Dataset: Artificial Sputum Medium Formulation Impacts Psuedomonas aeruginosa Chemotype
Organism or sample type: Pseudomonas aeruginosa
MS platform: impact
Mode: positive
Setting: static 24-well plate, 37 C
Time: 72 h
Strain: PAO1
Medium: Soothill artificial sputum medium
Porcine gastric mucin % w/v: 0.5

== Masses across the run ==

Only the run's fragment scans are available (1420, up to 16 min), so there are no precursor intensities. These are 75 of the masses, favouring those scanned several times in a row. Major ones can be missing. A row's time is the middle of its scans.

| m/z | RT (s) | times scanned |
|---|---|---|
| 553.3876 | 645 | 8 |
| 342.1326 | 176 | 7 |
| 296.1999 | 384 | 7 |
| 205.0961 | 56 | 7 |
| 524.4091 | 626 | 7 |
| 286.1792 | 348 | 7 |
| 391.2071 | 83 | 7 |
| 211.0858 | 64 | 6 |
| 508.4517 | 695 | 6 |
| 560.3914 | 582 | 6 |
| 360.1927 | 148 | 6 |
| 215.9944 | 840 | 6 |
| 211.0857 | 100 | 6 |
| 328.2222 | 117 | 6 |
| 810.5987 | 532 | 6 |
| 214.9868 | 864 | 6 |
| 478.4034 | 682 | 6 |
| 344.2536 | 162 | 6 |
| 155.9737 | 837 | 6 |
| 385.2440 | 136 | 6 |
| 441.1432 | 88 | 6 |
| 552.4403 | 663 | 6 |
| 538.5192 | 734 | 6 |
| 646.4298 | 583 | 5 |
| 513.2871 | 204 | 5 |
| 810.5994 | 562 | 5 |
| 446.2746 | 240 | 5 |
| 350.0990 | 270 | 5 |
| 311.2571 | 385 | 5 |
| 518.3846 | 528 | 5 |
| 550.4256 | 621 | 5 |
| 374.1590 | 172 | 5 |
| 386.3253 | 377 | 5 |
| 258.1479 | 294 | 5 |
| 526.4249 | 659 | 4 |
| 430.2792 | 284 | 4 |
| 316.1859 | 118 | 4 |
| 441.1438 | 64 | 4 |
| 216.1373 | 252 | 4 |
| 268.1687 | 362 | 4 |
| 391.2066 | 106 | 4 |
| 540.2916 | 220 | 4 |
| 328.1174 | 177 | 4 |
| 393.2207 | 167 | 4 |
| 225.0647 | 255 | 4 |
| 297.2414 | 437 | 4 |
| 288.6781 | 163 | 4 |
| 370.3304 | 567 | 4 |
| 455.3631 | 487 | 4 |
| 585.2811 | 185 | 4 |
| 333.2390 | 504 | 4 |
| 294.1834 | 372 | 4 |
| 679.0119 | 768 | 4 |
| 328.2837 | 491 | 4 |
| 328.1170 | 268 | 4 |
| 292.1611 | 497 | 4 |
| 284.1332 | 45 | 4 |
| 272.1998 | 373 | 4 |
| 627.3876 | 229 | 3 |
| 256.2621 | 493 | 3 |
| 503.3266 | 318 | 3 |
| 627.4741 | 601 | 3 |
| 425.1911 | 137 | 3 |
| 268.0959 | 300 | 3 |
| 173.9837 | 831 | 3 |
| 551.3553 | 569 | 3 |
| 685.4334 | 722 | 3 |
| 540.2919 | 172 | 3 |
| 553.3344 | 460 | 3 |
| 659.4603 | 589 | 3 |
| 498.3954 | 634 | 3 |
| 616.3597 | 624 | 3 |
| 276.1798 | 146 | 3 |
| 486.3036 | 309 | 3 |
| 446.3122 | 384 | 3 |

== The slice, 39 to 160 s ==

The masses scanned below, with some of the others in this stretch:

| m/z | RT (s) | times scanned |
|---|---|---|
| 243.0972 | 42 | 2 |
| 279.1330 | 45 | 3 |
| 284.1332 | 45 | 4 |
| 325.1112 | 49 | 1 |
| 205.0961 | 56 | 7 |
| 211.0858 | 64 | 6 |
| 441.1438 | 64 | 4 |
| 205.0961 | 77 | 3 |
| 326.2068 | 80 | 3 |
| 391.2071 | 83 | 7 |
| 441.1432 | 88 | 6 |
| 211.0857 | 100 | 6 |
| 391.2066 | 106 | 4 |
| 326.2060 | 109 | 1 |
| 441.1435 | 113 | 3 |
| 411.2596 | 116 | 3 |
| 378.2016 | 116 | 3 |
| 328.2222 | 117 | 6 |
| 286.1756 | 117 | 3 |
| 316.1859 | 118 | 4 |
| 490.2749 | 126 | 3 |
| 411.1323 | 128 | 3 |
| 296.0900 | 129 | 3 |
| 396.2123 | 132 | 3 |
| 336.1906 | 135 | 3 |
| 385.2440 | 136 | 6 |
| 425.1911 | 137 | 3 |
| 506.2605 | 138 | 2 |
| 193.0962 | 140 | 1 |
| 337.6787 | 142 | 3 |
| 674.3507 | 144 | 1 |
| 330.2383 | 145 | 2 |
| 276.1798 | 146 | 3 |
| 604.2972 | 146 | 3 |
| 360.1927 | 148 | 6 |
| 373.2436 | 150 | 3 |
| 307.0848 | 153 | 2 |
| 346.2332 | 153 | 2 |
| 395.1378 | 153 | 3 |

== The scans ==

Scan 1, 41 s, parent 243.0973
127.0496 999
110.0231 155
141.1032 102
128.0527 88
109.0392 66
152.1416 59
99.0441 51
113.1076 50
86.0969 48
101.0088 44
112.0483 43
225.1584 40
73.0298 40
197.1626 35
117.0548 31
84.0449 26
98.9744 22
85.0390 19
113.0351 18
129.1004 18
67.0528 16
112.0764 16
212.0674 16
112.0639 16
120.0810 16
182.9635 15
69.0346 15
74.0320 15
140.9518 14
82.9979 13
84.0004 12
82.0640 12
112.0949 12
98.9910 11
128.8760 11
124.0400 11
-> Likely 5-Methyl-3-deoxyuridine, Cc1cn(C2OC(CO)CC2O)c(=O)[nH]c1=O or a close isomer (C10H14N2O5, [M+H]+).
Fragment ions: m/z 86.0969 C5H12N+ (loss of C5H3NO5); m/z 99.0441 C5H7O2+ (loss of C5H8N2O3); m/z 109.0392 C5H5N2O+ (loss of C5H10O4); m/z 110.0231 C5H4NO2+ (loss of C5H11NO3); m/z 113.1076 C6H13N2+ (loss of C4H2O5); m/z 127.0496 C5H7N2O2+ (loss of C5H8O3)

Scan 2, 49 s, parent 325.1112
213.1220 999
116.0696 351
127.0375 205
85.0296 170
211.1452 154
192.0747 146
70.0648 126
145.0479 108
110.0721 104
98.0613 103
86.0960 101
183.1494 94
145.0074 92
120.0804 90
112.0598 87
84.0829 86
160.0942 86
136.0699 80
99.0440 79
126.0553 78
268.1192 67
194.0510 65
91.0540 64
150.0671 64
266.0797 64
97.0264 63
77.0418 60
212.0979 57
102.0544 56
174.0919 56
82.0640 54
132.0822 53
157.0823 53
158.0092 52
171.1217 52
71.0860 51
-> Precursor loses C6H12O6 to 145.0479. Low-mass fragments fit 126.0553 C6H8NO2+, 120.0804 C8H10N+, 116.0696 C5H10NO2+, 102.0544 C4H8NO2+, 91.0540 C7H7+, 86.0960 C5H12N+, 71.0860 C5H11+, 70.0648 C4H8N+.

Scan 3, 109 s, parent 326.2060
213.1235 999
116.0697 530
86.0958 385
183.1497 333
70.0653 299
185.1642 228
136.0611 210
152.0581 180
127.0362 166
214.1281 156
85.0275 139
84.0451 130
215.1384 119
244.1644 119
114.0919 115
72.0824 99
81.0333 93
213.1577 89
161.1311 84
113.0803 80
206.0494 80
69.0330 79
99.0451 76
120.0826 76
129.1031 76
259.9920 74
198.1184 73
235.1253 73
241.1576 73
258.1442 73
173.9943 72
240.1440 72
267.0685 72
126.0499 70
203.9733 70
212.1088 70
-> Ion C16H28N3O4+, likely [M+H]+ of C16H27N3O4; structure open.
Fragment ions: m/z 69.0330 C4H5O+; m/z 70.0653 C4H8N+; m/z 81.0333 C5H5O+; m/z 84.0451 C4H6NO+; m/z 85.0275 C4H5O2+; m/z 86.0958 C5H12N+; m/z 114.0919 C6H12NO+; m/z 116.0697 C5H10NO2+; m/z 127.0362 C4H5N3O2+•; m/z 136.0611 C4H10NO4+ (loss of C12H18N2); m/z 152.0581 C7H8N2O2+•; m/z 161.1311 C12H17+ (loss of C4H11N3O4); m/z 183.1497 C10H19N2O+ (loss of C6H9NO3); m/z 185.1642 C10H21N2O+ (loss of C6H7NO3); m/z 213.1235 C10H17N2O3+ (loss of C6H11NO); m/z 213.1577 C11H21N2O2+ (loss of C5H7NO2); m/z 215.1384 C10H19N2O3+ (loss of C6H9NO); m/z 244.1644 C11H22N3O3+ (loss of C5H6O); m/z 258.1442 C11H20N3O4+ (loss of C5H8)
Ranked candidates for C16H27N3O4 [M+H]+: Ile-Pro-Pro, CCC(C)C(N)C(=O)N1CCCC1C(=O)N1CCCC1C(=O)O (44%); Leu-Pro-Pro, CC(C)CC(N)C(=O)N1CCCC1C(=O)N1CCCC1C(=O)O (34%); something else (22%)

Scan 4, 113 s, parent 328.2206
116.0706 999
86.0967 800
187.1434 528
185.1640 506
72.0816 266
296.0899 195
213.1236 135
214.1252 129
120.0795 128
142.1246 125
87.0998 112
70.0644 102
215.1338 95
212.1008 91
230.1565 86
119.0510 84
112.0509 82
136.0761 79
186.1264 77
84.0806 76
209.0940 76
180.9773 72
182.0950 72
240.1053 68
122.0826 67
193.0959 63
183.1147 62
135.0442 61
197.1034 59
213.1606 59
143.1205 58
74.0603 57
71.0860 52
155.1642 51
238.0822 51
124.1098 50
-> [M+H]+ of C16H29N3O4; a weak lead is Leu-Val-Pro, CC(C)CC(N)C(=O)NC(C(=O)N1CCCC1C(=O)O)C(C)C or something close to it.
Fragment ions: m/z 70.0644 C4H8N+; m/z 71.0860 C5H11+; m/z 72.0816 C4H10N+; m/z 74.0603 C3H8NO+; m/z 84.0806 C5H10N+; m/z 86.0967 C5H12N+; m/z 112.0509 C4H6N3O+; m/z 116.0706 C5H10NO2+; m/z 120.0795 C8H10N+; m/z 135.0442 C8H7O2+; m/z 136.0761 C8H10NO+ (loss of C8H20N2O3); m/z 182.0950 C13H12N+; m/z 185.1640 C10H21N2O+ (loss of C6H9NO3); m/z 186.1264 C13H16N+; m/z 187.1434 C9H19N2O2+ (loss of C7H11NO2); m/z 212.1008 C9H14N3O3+ (loss of C7H16O); m/z 213.1236 C10H17N2O3+ (loss of C6H13NO); m/z 213.1606 C11H21N2O2+ (loss of C5H9NO2)
Ranked candidates for C16H29N3O4 [M+H]+: Leu-Val-Pro, CC(C)CC(N)C(=O)NC(C(=O)N1CCCC1C(=O)O)C(C)C (7%); Ile-Val-Pro, CCC(C)C(N)C(=O)NC(C(=O)N1CCCC1C(=O)O)C(C)C (6%); something else (87%)

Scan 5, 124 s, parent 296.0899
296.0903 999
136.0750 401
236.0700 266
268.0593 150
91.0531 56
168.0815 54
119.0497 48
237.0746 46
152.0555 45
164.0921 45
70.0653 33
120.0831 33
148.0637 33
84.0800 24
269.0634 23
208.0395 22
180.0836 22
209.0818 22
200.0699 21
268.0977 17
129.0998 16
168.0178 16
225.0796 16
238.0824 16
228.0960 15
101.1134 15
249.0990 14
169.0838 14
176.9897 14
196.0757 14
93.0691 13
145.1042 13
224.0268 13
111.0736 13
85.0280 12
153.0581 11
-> Likely metal adduct ion.

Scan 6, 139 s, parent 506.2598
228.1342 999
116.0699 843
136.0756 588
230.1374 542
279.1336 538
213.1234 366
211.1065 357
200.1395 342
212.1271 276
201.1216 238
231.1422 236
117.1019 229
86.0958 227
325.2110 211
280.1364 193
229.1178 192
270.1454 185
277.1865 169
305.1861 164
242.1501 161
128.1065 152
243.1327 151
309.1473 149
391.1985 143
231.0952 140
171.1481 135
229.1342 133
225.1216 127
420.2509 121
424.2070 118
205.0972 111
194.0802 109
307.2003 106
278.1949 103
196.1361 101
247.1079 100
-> Ion C24H36N5O7+, likely [M+H]+ of C24H35N5O7; structure open.
Fragment ions: m/z 86.0958 C5H12N+; m/z 116.0699 C5H10NO2+; m/z 117.1019 C5H13N2O+; m/z 128.1065 C7H14NO+; m/z 136.0756 C8H10NO+; m/z 171.1481 C9H19N2O+; m/z 194.0802 C10H12NO3+; m/z 200.1395 C9H18N3O2+; m/z 205.0972 C11H13N2O2+; m/z 211.1065 C10H15N2O3+; m/z 212.1271 C11H18NO3+; m/z 213.1234 C10H17N2O3+; m/z 225.1216 C11H17N2O3+; m/z 228.1342 C10H18N3O3+; m/z 229.1178 C10H17N2O4+; m/z 229.1342 C14H17N2O+; m/z 230.1374 C11H20NO4+; m/z 242.1501 C11H20N3O3+; m/z 243.1327 C11H19N2O4+; m/z 247.1079 C13H15N2O3+; m/z 277.1865 C11H25N4O4+; m/z 279.1336 C14H19N2O4+; m/z 305.1861 C17H25N2O3+; m/z 307.2003 C17H27N2O3+ (loss of C7H9N3O4); m/z 309.1473 C20H21O3+ (loss of C4H15N5O4); m/z 325.2110 C17H29N2O4+ (loss of C7H7N3O3); m/z 420.2509 C22H34N3O5+ (loss of C2H2N2O2); m/z 424.2070 C20H30N3O7+ (loss of C4H6N2)
Ranked candidates for C24H35N5O7 [M+H]+: CC(C)C(N)C(=O)NC(CCC(N)=O)C(=O)NC(Cc1ccc(O)cc1)C(=O)N1CCCC1C(=O)O (in silico) (22%); something else (78%)

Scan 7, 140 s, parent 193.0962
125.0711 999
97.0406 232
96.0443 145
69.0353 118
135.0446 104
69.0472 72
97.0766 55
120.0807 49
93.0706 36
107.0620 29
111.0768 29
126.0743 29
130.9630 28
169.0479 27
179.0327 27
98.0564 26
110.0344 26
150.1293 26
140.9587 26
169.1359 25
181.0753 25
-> Ion formula C10H13N2O2+; adduct and structure open.
Fragment ions: m/z 96.0443 C5H6NO+ (loss of C5H7NO); m/z 97.0406 C4H5N2O+ (loss of C6H8O); m/z 97.0766 C5H9N2+ (loss of C5H4O2); m/z 120.0807 C8H10N+ (loss of C2H3NO2); m/z 125.0711 C6H9N2O+ (loss of C4H4O); m/z 135.0446 C8H7O2+ (loss of C2H6N2)
Ranked candidates for C10H12N2O2 [M+H]+: Azetidomonamide B, CC=CC(=O)NC1=CC(=O)C2CCN12 (45%); something else (55%)

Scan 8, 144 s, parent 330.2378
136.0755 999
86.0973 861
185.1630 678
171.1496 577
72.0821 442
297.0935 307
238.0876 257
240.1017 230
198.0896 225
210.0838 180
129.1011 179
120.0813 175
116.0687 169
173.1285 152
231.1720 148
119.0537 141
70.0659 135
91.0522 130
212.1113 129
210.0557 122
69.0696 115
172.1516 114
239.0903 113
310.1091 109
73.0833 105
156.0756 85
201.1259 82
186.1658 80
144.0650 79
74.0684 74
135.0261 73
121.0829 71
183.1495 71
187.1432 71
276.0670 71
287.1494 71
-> Ion C16H32N3O4+, likely [M+H]+ of C16H31N3O4; structure open.
Fragment ions: m/z 69.0696 C5H9+; m/z 70.0659 C4H8N+; m/z 86.0973 C5H12N+; m/z 120.0813 C8H10N+; m/z 129.1011 C6H13N2O+; m/z 136.0755 C8H10NO+; m/z 144.0650 C6H10NO3+ (loss of C10H22N2O); m/z 156.0756 C6H10N3O2+ (loss of C10H22O2); m/z 171.1496 C9H19N2O+ (loss of C7H13NO3); m/z 173.1285 C8H17N2O2+ (loss of C8H15NO2); m/z 183.1495 C10H19N2O+ (loss of C6H13NO3); m/z 185.1630 C10H21N2O+ (loss of C6H11NO3); m/z 187.1432 C9H19N2O2+ (loss of C7H13NO2); m/z 198.0896 C10H14O4+•; m/z 201.1259 C14H17O+; m/z 231.1720 C14H21N3+•

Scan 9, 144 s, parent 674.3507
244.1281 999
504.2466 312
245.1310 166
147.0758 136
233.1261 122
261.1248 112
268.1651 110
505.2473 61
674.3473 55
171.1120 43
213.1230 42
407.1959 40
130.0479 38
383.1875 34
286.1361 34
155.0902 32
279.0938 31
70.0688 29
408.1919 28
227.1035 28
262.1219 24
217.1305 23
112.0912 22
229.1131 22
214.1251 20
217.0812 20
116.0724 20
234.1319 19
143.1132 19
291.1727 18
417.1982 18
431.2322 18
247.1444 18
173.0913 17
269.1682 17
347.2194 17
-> Ion C32H48N7O9+, likely [M+H]+ of C32H47N7O9; structure open.
Fragment ions: m/z 147.0758 C5H11N2O3+; m/z 171.1120 C8H15N2O2+; m/z 213.1230 C10H17N2O3+; m/z 268.1651 C13H22N3O3+; m/z 407.1959 C24H27N2O4+; m/z 674.3473 C32H48N7O9+ precursor
Ranked candidates for C32H47N7O9 [M+H]+: CC(N)C(=O)NC(C(=O)N1CCCC1C(=O)NC(Cc1ccc(O)cc1)C(=O)N1CCCC1C(=O)NC(CCC(N)=O)C(=O)O)C(C)C (51%); something else (49%)

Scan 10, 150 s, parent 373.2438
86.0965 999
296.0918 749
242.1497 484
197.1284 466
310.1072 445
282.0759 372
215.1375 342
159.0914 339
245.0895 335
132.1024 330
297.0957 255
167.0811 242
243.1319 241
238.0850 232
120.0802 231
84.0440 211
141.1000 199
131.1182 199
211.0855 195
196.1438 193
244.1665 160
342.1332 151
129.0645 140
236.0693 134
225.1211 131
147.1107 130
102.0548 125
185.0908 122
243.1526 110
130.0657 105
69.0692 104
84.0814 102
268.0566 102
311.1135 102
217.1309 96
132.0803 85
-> Tentative composition C17H33N4O5+.
Fragment ions: m/z 69.0692 C5H9+; m/z 84.0440 C4H6NO+; m/z 84.0814 C5H10N+; m/z 86.0965 C5H12N+; m/z 102.0548 C4H8NO2+; m/z 120.0802 C8H10N+; m/z 129.0645 C5H9N2O2+; m/z 130.0657 C9H8N+; m/z 131.1182 C6H15N2O+; m/z 132.0803 C9H10N+; m/z 132.1024 C6H14NO2+; m/z 159.0914 C10H11N2+; m/z 167.0811 C8H11N2O2+; m/z 185.0908 C8H13N2O3+ (loss of C9H20N2O2); m/z 196.1438 C10H18N3O+ (loss of C7H15NO4); m/z 197.1284 C10H17N2O2+ (loss of C7H16N2O3); m/z 215.1375 C10H19N2O3+ (loss of C7H14N2O2); m/z 225.1211 C11H17N2O3+ (loss of C6H16N2O2); m/z 242.1497 C11H20N3O3+ (loss of C6H13NO2); m/z 243.1319 C11H19N2O4+ (loss of C6H14N2O)

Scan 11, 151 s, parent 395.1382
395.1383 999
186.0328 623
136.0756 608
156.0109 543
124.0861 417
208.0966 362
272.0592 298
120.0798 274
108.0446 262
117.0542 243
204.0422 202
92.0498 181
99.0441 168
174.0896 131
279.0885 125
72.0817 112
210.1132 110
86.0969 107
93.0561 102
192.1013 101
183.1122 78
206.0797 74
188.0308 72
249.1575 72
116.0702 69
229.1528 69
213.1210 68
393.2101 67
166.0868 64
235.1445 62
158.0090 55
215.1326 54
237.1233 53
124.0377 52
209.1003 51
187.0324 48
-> Tentative composition C17H23N4O5S+.
Fragment ions: m/z 72.0817 C4H10N+; m/z 86.0969 C5H12N+; m/z 92.0498 C6H6N+; m/z 93.0561 C6H7N+•; m/z 99.0441 C5H7O2+; m/z 108.0446 C6H6NO+; m/z 116.0702 C5H10NO2+; m/z 117.0542 C5H9O3+; m/z 120.0798 C8H10N+; m/z 124.0861 C6H10N3+; m/z 136.0756 C8H10NO+; m/z 156.0109 C6H6NO2S+; m/z 158.0090 C5H4NO5+; m/z 166.0868 C9H12NO2+; m/z 183.1122 C9H15N2O2+; m/z 187.0324 C10H7N2S+; m/z 188.0308 C5H6N3O5+; m/z 192.1013 C11H14NO2+; m/z 206.0797 C11H12NO3+ (loss of C6H11N3O2S); m/z 208.0966 C11H14NO3+ (loss of C6H9N3O2S); m/z 215.1326 C9H19N4S+ (loss of C8H4O5); m/z 235.1445 C13H19N2O2+ (loss of C4H4N2O3S); m/z 237.1233 C12H17N2O3+ (loss of C5H6N2O2S); m/z 249.1575 C14H21N2O2+ (loss of C3H2N2O3S); m/z 272.0592 C11H14NO5S+ (loss of C6H9N3); m/z 395.1383 C17H23N4O5S+ precursor

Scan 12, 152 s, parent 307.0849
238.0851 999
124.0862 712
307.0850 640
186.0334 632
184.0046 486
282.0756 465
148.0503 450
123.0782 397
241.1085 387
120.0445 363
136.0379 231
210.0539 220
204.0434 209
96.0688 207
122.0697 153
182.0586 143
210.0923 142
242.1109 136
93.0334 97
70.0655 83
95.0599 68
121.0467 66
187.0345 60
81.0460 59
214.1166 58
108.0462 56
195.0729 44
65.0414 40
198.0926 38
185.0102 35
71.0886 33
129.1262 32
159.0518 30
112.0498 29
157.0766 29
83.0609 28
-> Tentatively Cc1cc(C)nc(NS(=O)(=O)c2ccc(NC=O)cc2)n1 (C13H14N4O3S, [M+H]+).
Fragment ions: m/z 70.0655 C4H8N+; m/z 93.0334 C6H5O+; m/z 95.0599 C5H7N2+; m/z 120.0445 C7H6NO+ (loss of C6H9N3O2S); m/z 122.0697 C6H8N3+ (loss of C7H7NO3S); m/z 123.0782 C6H9N3+•; m/z 124.0862 C6H10N3+ (loss of C7H5NO3S); m/z 136.0379 C7H6NO2+ (loss of C6H9N3OS); m/z 148.0503 C7H6N3O+ (loss of C6H9NO2S); m/z 186.0334 C6H8N3O2S+ (loss of C7H7NO); m/z 204.0434 C6H10N3O3S+ (loss of C7H5N); m/z 238.0851 C13H10N4O+•; m/z 241.1085 C13H13N4O+ (loss of H2O2S); m/z 282.0756 C11H14N4O3S+•; m/z 307.0850 C13H15N4O3S+ precursor
Ranked candidates for C13H14N4O3S [M+H]+: Cc1cc(C)nc(NS(=O)(=O)c2ccc(NC=O)cc2)n1 (56%); formylsulfamethin, Cc1cc(NS(=O)(=O)c2ccc(NC=O)cc2)nc(C)n1 (3%); something else (41%)

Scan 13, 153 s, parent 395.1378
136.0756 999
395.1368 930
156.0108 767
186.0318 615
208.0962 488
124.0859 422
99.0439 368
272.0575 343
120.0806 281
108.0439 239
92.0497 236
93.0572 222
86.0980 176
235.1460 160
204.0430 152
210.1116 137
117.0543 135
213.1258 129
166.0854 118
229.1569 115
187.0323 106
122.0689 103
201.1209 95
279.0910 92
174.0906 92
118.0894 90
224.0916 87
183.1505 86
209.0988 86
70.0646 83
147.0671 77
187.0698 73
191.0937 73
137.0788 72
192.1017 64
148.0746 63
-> Tentative composition C17H23N4O5S+.
Fragment ions: m/z 70.0646 C4H8N+; m/z 92.0497 C6H6N+; m/z 93.0572 C6H7N+•; m/z 99.0439 C5H7O2+; m/z 108.0439 C6H6NO+; m/z 117.0543 C5H9O3+; m/z 120.0806 C8H10N+; m/z 124.0859 C6H10N3+; m/z 136.0756 C8H10NO+; m/z 148.0746 C9H10NO+; m/z 156.0108 C6H6NO2S+; m/z 166.0854 C9H12NO2+; m/z 174.0906 C11H12NO+; m/z 187.0698 C7H11N2O4+; m/z 192.1017 C11H14NO2+; m/z 208.0962 C11H14NO3+ (loss of C6H9N3O2S); m/z 210.1116 C11H16NO3+ (loss of C6H7N3O2S); m/z 213.1258 C15H17O+ (loss of C2H6N4O4S); m/z 224.0916 C11H14NO4+ (loss of C6H9N3OS); m/z 272.0575 C11H14NO5S+ (loss of C6H9N3); m/z 279.0910 C12H15N4O2S+ (loss of C5H8O3); m/z 395.1368 C17H23N4O5S+ precursor

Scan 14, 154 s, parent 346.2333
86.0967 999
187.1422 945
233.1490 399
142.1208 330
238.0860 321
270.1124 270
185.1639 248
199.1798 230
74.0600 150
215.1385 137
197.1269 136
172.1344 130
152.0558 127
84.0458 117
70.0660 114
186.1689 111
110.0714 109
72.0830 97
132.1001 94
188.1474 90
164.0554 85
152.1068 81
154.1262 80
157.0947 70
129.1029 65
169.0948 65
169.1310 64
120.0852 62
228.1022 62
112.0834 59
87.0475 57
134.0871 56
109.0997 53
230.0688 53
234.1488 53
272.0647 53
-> [M+H]+ of C16H31N3O5; a weak lead is Thr-Leu-Ile, CCC(C)C(NC(=O)C(CC(C)C)NC(=O)C(N)C(C)O)C(=O)O or something close to it.
Fragment ions: m/z 70.0660 C4H8N+; m/z 74.0600 C3H8NO+; m/z 86.0967 C5H12N+; m/z 109.0997 C8H13+; m/z 110.0714 C5H8N3+; m/z 129.1029 C6H13N2O+; m/z 152.0558 C4H10NO5+ (loss of C12H22N2); m/z 152.1068 C9H14NO+ (loss of C7H18N2O4); m/z 164.0554 C5H10NO5+ (loss of C11H22N2); m/z 185.1639 C10H21N2O+ (loss of C6H11NO4); m/z 187.1422 C9H19N2O2+ (loss of C7H13NO3); m/z 197.1269 C10H17N2O2+ (loss of C6H15NO3); m/z 199.1798 C11H23N2O+ (loss of C5H9NO4); m/z 215.1385 C10H19N2O3+ (loss of C6H13NO2); m/z 233.1490 C10H21N2O4+ (loss of C6H11NO); m/z 234.1488 C14H20NO2+

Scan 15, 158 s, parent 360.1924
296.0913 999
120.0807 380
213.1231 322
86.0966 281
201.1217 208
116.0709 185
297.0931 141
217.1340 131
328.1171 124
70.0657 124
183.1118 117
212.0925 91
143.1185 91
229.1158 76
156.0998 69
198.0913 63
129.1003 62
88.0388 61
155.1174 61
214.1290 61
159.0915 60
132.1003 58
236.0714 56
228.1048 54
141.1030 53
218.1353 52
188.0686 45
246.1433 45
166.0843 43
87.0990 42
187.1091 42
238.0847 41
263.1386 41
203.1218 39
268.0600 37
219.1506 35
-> Ion formula C19H26N3O4+; adduct and structure open.
Fragment ions: m/z 70.0657 C4H8N+; m/z 86.0966 C5H12N+; m/z 88.0388 C3H6NO2+; m/z 116.0709 C5H10NO2+; m/z 120.0807 C8H10N+; m/z 132.1003 C6H14NO2+; m/z 141.1030 C7H13N2O+; m/z 143.1185 C7H15N2O+; m/z 155.1174 C8H15N2O+; m/z 159.0915 C10H11N2+; m/z 183.1118 C9H15N2O2+ (loss of C10H11NO2); m/z 188.0686 C11H10NO2+ (loss of C8H16N2O2); m/z 198.0913 C13H12NO+ (loss of C6H14N2O3); m/z 201.1217 C9H17N2O3+ (loss of C10H9NO); m/z 212.0925 C10H14NO4+ (loss of C9H12N2); m/z 213.1231 C10H17N2O3+ (loss of C9H9NO); m/z 217.1340 C13H17N2O+ (loss of C6H9NO3); m/z 229.1158 C10H17N2O4+ (loss of C9H9N); m/z 246.1433 C10H20N3O4+ (loss of C9H6); m/z 263.1386 C14H19N2O3+ (loss of C5H7NO)

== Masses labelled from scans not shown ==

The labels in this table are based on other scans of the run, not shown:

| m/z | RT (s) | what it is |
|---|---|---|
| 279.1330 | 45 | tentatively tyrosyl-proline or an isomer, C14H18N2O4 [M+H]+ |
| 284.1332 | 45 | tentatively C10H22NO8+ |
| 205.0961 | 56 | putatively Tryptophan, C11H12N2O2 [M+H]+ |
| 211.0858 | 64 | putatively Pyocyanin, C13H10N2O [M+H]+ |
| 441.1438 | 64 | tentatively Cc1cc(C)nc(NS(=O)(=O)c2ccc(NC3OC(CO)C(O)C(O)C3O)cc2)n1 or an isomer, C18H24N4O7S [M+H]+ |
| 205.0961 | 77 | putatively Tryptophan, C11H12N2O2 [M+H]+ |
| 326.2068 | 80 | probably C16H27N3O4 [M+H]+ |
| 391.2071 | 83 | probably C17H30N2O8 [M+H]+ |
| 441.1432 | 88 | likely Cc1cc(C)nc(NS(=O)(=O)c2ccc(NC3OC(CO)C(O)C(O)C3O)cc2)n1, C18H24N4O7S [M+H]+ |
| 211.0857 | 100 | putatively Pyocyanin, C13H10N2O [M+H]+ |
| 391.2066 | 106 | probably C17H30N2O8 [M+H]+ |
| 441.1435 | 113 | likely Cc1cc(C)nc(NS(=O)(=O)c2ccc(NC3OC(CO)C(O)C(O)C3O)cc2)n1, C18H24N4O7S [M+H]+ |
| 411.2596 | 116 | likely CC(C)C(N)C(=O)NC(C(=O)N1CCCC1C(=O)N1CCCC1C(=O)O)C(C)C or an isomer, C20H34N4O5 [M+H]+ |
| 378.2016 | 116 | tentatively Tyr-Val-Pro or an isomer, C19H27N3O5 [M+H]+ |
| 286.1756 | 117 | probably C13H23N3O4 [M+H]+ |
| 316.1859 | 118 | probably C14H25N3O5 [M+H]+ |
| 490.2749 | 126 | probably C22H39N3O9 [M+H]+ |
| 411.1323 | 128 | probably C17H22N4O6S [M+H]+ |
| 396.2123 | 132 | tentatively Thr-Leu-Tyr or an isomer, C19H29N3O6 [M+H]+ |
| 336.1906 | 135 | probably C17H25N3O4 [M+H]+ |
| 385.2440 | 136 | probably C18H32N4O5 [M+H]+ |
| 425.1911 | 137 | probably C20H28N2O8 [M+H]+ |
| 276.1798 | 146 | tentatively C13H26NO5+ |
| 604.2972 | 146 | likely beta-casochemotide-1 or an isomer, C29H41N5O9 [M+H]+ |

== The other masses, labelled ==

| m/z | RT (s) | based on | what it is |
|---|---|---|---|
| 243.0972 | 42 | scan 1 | likely 5-Methyl-3-deoxyuridine or an isomer, C10H14N2O5 [M+H]+ |
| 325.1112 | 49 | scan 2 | not assigned |
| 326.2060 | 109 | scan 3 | probably C16H27N3O4 [M+H]+ |
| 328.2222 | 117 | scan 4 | tentatively Leu-Val-Pro or an isomer, C16H29N3O4 [M+H]+ |
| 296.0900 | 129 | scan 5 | probably a metal adduct ion |
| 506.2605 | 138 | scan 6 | probably C24H35N5O7 [M+H]+ |
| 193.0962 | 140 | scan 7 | C10H13N2O2+ |
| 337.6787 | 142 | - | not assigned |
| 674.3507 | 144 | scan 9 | probably C32H47N7O9 [M+H]+ |
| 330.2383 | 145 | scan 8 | probably C16H31N3O4 [M+H]+ |
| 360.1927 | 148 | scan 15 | C19H26N3O4+ |
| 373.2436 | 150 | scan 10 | tentatively C17H33N4O5+ |
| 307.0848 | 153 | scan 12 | tentatively Cc1cc(C)nc(NS(=O)(=O)c2ccc(NC=O)cc2)n1, C13H14N4O3S [M+H]+ |
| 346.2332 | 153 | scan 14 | tentatively Thr-Leu-Ile or an isomer, C16H31N3O5 [M+H]+ |
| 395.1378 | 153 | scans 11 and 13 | tentatively C17H23N4O5S+ |